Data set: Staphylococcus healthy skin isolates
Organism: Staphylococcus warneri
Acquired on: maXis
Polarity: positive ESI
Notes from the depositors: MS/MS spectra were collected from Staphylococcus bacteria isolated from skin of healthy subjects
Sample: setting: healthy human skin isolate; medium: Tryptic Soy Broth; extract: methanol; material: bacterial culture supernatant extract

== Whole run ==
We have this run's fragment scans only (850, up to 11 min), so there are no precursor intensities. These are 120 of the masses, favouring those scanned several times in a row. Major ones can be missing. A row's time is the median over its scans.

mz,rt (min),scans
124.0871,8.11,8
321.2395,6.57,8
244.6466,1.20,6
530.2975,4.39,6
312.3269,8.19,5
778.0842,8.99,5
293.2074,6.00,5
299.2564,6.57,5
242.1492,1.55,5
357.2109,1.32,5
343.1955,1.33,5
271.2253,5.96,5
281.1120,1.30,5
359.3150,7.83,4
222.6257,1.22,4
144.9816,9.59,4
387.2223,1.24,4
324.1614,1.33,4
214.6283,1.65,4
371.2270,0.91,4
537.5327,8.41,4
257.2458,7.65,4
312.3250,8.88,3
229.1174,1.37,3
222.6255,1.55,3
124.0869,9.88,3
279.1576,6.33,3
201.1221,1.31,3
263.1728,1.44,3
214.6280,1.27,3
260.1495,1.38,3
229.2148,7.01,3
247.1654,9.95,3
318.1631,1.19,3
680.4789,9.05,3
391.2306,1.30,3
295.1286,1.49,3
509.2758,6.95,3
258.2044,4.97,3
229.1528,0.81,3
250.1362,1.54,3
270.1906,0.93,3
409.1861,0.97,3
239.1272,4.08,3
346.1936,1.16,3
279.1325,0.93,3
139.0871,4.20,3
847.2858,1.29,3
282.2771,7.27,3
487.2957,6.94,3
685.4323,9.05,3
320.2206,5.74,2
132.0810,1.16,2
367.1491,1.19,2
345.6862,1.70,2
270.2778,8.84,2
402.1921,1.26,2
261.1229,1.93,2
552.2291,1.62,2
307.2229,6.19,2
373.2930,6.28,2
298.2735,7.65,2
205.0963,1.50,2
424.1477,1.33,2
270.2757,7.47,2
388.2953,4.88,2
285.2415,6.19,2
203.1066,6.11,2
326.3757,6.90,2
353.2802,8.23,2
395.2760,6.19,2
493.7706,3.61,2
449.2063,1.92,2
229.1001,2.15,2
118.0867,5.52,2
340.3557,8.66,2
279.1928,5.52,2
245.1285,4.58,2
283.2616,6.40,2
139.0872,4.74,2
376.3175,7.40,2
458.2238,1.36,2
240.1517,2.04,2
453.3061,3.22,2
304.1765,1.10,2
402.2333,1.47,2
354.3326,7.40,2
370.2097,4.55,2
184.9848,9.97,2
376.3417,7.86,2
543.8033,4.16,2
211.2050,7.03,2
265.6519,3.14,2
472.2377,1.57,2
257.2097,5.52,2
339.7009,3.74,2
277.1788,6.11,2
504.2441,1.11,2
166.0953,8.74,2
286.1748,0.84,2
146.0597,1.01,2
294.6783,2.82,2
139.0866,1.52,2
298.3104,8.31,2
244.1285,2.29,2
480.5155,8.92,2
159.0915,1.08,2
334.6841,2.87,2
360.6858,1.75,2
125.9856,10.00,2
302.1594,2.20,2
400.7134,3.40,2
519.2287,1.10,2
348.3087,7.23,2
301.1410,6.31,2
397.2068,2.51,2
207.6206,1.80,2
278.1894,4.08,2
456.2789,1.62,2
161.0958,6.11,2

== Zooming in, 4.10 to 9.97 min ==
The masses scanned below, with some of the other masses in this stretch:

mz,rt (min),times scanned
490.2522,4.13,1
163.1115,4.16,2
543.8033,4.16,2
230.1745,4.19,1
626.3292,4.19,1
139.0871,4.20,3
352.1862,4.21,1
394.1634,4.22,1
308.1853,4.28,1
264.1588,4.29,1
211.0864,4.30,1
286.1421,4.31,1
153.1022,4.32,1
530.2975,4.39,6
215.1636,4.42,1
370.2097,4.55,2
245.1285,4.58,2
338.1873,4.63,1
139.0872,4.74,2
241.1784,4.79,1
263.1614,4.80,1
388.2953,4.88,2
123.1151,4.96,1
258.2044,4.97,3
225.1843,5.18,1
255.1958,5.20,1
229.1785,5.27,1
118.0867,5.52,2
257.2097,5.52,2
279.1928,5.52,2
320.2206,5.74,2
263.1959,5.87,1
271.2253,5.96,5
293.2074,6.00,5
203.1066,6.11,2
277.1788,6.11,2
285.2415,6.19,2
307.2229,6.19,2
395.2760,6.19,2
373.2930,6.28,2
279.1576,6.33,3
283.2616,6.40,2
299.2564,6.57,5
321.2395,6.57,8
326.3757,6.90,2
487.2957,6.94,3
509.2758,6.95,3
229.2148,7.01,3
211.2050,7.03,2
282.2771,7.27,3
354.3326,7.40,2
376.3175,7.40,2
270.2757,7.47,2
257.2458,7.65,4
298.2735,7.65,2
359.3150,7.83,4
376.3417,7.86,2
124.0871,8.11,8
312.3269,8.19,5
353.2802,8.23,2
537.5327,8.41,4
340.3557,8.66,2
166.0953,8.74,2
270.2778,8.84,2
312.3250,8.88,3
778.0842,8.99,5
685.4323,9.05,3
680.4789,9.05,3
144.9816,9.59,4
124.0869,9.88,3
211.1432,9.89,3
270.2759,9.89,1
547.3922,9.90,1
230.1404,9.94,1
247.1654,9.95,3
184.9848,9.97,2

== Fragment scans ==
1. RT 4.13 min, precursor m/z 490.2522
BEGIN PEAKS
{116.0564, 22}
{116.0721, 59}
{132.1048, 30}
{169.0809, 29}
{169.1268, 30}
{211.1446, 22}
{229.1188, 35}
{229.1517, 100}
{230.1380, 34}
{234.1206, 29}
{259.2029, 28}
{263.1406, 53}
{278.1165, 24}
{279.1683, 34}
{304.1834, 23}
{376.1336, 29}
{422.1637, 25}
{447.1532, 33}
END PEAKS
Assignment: Low-mass fragments fit 116.0721 C5H10NO2+.

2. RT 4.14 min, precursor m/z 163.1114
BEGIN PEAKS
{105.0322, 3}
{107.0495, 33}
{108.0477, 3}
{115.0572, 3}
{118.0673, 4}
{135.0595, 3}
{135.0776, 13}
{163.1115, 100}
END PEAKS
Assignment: The ion is C11H15O+. This scan alone may not settle the call.
Annotated peaks: m/z 163.1115 C11H15O+ (precursor); m/z 107.0495 C7H7O+ (C4H8 lost); m/z 105.0322 C7H5O+ (C4H10 lost)

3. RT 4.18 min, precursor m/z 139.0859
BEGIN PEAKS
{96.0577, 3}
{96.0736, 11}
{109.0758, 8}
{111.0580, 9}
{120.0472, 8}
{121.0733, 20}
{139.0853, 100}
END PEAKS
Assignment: The ion is C7H11N2O+. This scan alone may not settle the call.

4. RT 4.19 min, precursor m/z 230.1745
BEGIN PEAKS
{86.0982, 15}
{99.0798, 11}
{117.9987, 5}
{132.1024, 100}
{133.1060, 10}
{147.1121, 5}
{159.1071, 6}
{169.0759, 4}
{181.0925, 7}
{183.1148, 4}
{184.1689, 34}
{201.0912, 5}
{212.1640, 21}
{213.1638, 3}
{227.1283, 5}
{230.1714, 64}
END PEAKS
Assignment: Losses from the precursor: H2O to 212.1640, CH2O2 to 184.1689. Formula candidates: C12H24NO3+ 0.92. Top candidate: [M+H]+ of C12H23NO3. Assuming C12H24NO3+: peaks explained: 212.1640 C12H22NO2+, 184.1689 C11H22NO+, 132.1024 C6H14NO2+, 99.0798 C6H11O+, 86.0982 C5H12N+. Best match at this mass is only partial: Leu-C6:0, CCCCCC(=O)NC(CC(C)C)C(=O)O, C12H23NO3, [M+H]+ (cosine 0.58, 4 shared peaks).

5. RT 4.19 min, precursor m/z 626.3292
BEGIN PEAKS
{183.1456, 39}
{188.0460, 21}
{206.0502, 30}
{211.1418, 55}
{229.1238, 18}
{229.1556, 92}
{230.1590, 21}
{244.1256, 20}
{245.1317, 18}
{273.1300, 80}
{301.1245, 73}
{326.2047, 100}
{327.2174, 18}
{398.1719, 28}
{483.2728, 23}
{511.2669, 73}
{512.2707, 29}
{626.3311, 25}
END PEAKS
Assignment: Likely formula C31H43N7O7 ([M+H]+, ion C31H44N7O7+). Class: Carboxylic acids and derivatives. This scan alone may not settle the call.
Annotated peaks: m/z 626.3311 C31H44N7O7+ (precursor); m/z 398.1719 C21H24N3O5+; m/z 245.1317 C19H17+; m/z 244.1256 C5H18N5O6+; m/z 229.1556 C11H21N2O3+; m/z 188.0460 C9H6N3O2+

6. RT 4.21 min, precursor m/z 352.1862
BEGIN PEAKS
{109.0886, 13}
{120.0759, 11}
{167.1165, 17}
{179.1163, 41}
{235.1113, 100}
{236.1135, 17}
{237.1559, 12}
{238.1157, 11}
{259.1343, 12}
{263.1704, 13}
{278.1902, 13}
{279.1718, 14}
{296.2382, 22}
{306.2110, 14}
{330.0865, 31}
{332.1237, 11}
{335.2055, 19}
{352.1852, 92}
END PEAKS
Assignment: The ion is C20H27NNaO3+. This ion alone may not settle the call.

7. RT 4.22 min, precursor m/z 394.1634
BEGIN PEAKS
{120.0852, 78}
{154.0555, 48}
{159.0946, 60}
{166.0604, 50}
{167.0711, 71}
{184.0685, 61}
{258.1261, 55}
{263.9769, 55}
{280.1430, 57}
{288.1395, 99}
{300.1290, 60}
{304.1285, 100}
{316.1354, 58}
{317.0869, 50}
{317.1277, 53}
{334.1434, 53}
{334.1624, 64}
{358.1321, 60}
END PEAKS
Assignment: Losses from the precursor: C2H4O2 to 334.1434. Formula candidates: C15H28N3O7S+ 0.14.

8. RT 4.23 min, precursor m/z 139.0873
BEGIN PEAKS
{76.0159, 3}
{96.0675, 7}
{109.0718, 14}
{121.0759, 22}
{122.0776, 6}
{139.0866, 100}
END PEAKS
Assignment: Ion formula probably C7H11N2O+.
Annotated peaks: m/z 139.0866 C7H11N2O+ (precursor); m/z 121.0759 C7H9N2+ (H2O lost)
Structure candidates for C7H10N2O [M+H]+, most likely first: CCc1cncc(CO)n1 (in silico) (0.10); 7-methyl-6,7-dihydro-5H-pyrrolo[1,2-a]imidazol-6-ol, CC1c2nccn2CC1O (0.04); other (0.86)

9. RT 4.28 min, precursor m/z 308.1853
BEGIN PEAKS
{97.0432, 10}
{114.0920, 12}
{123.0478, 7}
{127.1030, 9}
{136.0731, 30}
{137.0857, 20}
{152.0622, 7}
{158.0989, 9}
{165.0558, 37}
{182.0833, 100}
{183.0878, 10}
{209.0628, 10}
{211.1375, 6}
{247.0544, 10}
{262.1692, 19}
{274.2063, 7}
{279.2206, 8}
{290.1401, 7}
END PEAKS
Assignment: Ion formula probably C17H26NO4+. Some main peaks are unassigned, so the spectrum may be mixed.

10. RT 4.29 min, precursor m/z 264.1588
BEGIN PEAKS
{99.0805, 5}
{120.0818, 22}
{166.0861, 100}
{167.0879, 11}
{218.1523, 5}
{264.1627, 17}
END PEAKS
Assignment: Formula C15H21NO3, ion [M+H]+. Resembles Phe-C6:0 (CCCCCC(=O)NC(Cc1ccccc1)C(=O)O) but not peak for peak; possibly an isomer.
Annotated peaks: m/z 218.1523 C14H20NO+ (CH2O2 lost); m/z 166.0861 C9H12NO2+ (C6H10O lost); m/z 120.0818 C8H10N+; m/z 99.0805 C6H11O+

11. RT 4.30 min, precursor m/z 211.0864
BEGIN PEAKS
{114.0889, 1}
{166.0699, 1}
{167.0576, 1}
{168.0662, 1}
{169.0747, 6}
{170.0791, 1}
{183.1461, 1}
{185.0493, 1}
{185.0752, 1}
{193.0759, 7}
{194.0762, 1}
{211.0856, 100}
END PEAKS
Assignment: Tentatively 1-acetyl beta carboline, CC(=O)c1nccc2c1[nH]c1ccccc12 (C13H10N2O, [M+H]+). This scan alone may not settle the call.
Annotated peaks: m/z 211.0856 C13H11N2O+ (precursor); m/z 193.0759 C13H9N2+ (H2O lost); m/z 169.0747 C11H9N2+ (C2H2O lost)
Structure candidates for C13H10N2O [M+H]+, most likely first: 1-acetyl beta carboline, CC(=O)c1nccc2c1[nH]c1ccccc12 (0.66); 1-perimidin-4-ylideneethanol, CC(O)=c1ccc2cccc3ncnc1c23 (0.06); other (0.28)

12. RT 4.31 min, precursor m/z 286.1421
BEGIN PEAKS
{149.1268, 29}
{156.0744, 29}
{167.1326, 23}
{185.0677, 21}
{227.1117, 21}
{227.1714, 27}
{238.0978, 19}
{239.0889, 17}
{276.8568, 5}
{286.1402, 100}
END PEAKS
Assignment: Appears at about the same time as scan 10, and the two masses fit one molecule, C15H21NO3, as [M+H]+ there and [M+Na]+ here. Without that clue: Ion formula probably C12H20N3O5+. This scan alone may not settle the call.

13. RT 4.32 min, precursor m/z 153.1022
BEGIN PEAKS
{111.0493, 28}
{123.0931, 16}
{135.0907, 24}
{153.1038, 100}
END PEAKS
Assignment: Likely formula C8H12N2O ([M+H]+, ion C8H13N2O+).
Annotated peaks: m/z 153.1038 C8H13N2O+ (precursor); m/z 135.0907 C8H11N2+ (H2O lost); m/z 123.0931 C7H11N2+ (CH2O lost)
Structure candidates for C8H12N2O [M+H]+, most likely first: CCc1cncc(CCO)n1 (in silico) (0.07); CCc1cnc(CCO)cn1 (in silico) (0.03); other (0.90)

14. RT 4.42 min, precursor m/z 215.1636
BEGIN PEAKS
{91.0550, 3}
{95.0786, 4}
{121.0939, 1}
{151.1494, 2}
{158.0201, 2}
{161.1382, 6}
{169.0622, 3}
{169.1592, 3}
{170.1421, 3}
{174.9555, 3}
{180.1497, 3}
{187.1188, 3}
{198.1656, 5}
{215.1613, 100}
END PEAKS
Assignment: Ion formula probably C12H23O3+. This scan alone may not settle the call.

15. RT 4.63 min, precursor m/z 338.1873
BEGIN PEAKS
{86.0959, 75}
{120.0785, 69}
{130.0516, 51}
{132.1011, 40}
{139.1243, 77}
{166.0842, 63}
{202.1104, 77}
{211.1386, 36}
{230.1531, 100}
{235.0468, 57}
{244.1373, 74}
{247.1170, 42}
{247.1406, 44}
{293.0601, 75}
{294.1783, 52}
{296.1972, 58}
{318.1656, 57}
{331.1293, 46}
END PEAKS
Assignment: Low-mass fragments fit 139.1243 C8H15N2+, 86.0959 C5H12N+. Often a marker: 86.0959 (leucine or isoleucine immonium); isomers are possible.

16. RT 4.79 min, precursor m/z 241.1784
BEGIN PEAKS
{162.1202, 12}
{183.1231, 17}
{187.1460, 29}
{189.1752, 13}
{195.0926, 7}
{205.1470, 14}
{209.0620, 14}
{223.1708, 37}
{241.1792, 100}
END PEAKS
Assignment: Ion formula probably C14H25O3+.

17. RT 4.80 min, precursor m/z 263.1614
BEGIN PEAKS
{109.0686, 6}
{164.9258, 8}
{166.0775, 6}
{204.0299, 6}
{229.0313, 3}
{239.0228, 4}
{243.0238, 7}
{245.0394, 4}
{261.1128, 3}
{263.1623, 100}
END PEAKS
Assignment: Ion formula probably C14H24NaO3+. This ion alone may not settle the call.

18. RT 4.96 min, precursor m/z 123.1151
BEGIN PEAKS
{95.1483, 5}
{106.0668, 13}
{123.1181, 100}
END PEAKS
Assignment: The ion is C9H15+. This scan alone may not settle the call.

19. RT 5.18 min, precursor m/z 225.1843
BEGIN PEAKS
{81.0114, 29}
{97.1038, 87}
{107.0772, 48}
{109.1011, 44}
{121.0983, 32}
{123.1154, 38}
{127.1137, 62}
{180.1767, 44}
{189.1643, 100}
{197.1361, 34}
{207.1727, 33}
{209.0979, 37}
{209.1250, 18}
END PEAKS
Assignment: The ion is C14H25O2+.

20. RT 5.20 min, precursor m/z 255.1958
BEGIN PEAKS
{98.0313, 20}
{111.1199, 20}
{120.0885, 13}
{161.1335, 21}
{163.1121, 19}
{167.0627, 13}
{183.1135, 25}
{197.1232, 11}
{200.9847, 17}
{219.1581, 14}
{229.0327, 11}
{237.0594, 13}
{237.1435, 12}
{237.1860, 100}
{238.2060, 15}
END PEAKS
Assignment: Ion formula probably C15H27O3+. Some main peaks are unassigned, so the spectrum may be mixed.

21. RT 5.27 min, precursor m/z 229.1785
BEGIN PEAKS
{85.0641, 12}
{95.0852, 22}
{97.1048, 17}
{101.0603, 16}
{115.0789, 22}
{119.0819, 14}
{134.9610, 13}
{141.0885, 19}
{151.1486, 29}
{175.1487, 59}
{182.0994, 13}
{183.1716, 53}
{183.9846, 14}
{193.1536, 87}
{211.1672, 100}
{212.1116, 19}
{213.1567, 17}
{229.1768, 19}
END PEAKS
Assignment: The ion is C13H25O3+.

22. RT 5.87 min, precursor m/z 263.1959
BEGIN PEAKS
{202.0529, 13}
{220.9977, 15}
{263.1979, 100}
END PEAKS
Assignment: Ion formula probably C15H28NaO2+. This ion alone may not settle the call.

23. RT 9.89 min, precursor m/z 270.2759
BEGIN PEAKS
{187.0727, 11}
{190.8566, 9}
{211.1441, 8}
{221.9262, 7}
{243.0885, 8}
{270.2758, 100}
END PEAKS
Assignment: Ion formula probably C17H36NO+. This scan alone may not settle the call.

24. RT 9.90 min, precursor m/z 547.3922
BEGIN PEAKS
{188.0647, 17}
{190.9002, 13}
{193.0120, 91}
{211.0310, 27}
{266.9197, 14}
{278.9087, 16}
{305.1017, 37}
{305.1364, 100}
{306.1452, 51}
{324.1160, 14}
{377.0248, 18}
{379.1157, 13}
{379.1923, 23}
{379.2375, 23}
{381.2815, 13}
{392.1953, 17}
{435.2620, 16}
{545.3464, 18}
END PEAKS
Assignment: The ion is C33H55O6+. This scan alone may not settle the call. Some main peaks are unassigned, so the spectrum may be mixed.

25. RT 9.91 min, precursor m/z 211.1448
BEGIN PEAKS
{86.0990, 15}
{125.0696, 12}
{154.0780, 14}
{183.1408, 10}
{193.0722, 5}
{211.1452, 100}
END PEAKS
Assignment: Ion formula probably C11H19N2O2+. This scan alone may not settle the call.

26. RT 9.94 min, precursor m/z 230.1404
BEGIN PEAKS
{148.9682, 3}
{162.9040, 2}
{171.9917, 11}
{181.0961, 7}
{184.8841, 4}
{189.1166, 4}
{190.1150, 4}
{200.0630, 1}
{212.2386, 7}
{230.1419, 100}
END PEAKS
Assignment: Ion formula probably C12H16N5+. This ion alone may not settle the call.

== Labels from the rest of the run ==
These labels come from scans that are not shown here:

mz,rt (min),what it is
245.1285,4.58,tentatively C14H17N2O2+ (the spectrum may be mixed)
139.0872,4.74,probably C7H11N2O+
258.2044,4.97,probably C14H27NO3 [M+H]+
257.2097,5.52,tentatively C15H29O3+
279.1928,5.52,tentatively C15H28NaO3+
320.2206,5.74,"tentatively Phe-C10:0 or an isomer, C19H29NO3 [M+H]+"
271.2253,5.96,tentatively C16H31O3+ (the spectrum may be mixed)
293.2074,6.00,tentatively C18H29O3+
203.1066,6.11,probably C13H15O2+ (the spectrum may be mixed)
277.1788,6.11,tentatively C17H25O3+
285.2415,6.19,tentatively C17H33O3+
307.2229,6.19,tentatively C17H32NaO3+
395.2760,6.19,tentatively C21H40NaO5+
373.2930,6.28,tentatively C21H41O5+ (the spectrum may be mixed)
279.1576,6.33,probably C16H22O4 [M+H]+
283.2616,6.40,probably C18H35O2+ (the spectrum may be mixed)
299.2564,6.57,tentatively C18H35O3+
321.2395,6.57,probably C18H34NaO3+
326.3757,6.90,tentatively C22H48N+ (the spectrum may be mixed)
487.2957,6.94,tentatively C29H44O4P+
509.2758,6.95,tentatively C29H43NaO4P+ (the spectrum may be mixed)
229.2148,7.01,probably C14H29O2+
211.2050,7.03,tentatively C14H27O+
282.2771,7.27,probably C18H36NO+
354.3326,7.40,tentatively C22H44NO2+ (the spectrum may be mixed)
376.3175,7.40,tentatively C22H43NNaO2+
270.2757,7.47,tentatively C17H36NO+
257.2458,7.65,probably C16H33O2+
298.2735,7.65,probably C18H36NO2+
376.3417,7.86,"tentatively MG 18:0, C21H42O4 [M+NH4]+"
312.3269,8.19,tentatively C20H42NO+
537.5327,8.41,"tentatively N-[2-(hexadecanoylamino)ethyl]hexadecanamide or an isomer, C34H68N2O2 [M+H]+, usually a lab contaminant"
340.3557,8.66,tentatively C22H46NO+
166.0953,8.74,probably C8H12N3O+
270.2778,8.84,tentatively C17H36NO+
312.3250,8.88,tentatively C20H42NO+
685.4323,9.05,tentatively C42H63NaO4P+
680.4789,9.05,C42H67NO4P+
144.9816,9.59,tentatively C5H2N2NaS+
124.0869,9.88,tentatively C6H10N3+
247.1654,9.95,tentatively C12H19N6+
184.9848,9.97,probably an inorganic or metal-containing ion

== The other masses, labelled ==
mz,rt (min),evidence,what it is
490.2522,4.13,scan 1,unknown
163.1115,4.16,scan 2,probably C11H15O+
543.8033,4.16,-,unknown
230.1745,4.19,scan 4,unknown
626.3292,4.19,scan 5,probably C31H43N7O7 [M+H]+
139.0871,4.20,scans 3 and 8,probably C7H11N2O+
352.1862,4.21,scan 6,probably C20H27NNaO3+
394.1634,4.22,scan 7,unknown
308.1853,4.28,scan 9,tentatively C17H26NO4+ (the spectrum may be mixed)
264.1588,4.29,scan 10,"tentatively Phe-C6:0 or an isomer, C15H21NO3 [M+H]+"
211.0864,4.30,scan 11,"tentatively 1-acetyl beta carboline, C13H10N2O [M+H]+"
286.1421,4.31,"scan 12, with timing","tentatively C12H20N3O5+, though it may just be [M+Na]+ of the molecule that gives 264.1588 (tentatively Phe-C6:0 or an isomer)"
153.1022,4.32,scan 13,probably C8H12N2O [M+H]+
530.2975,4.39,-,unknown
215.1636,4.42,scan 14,tentatively C12H23O3+
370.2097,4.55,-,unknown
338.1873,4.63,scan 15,unknown
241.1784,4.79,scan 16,tentatively C14H25O3+
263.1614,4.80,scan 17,tentatively C14H24NaO3+
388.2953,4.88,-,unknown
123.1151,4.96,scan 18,probably C9H15+
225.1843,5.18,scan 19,probably C14H25O2+
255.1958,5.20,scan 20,tentatively C15H27O3+ (the spectrum may be mixed)
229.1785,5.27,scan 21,probably C13H25O3+
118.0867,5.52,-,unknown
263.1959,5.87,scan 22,tentatively C15H28NaO2+
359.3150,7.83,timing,probably [M+H]+ of the molecule that gives 376.3417 (tentatively MG 18:0)
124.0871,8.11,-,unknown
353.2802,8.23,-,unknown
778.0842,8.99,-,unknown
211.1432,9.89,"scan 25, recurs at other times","tentatively C11H19N2O2+ (perhaps background, or a peak's tail)"
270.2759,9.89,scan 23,tentatively C17H36NO+
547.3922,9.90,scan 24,probably C33H55O6+ (the spectrum may be mixed)
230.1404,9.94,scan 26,tentatively C12H16N5+

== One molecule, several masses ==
- At 7.86 min, 2 masses probably come from one molecule, tentatively MG 18:0 (C21H42O4): 376.3417 [M+NH4]+ and 359.3150 [M+H]+.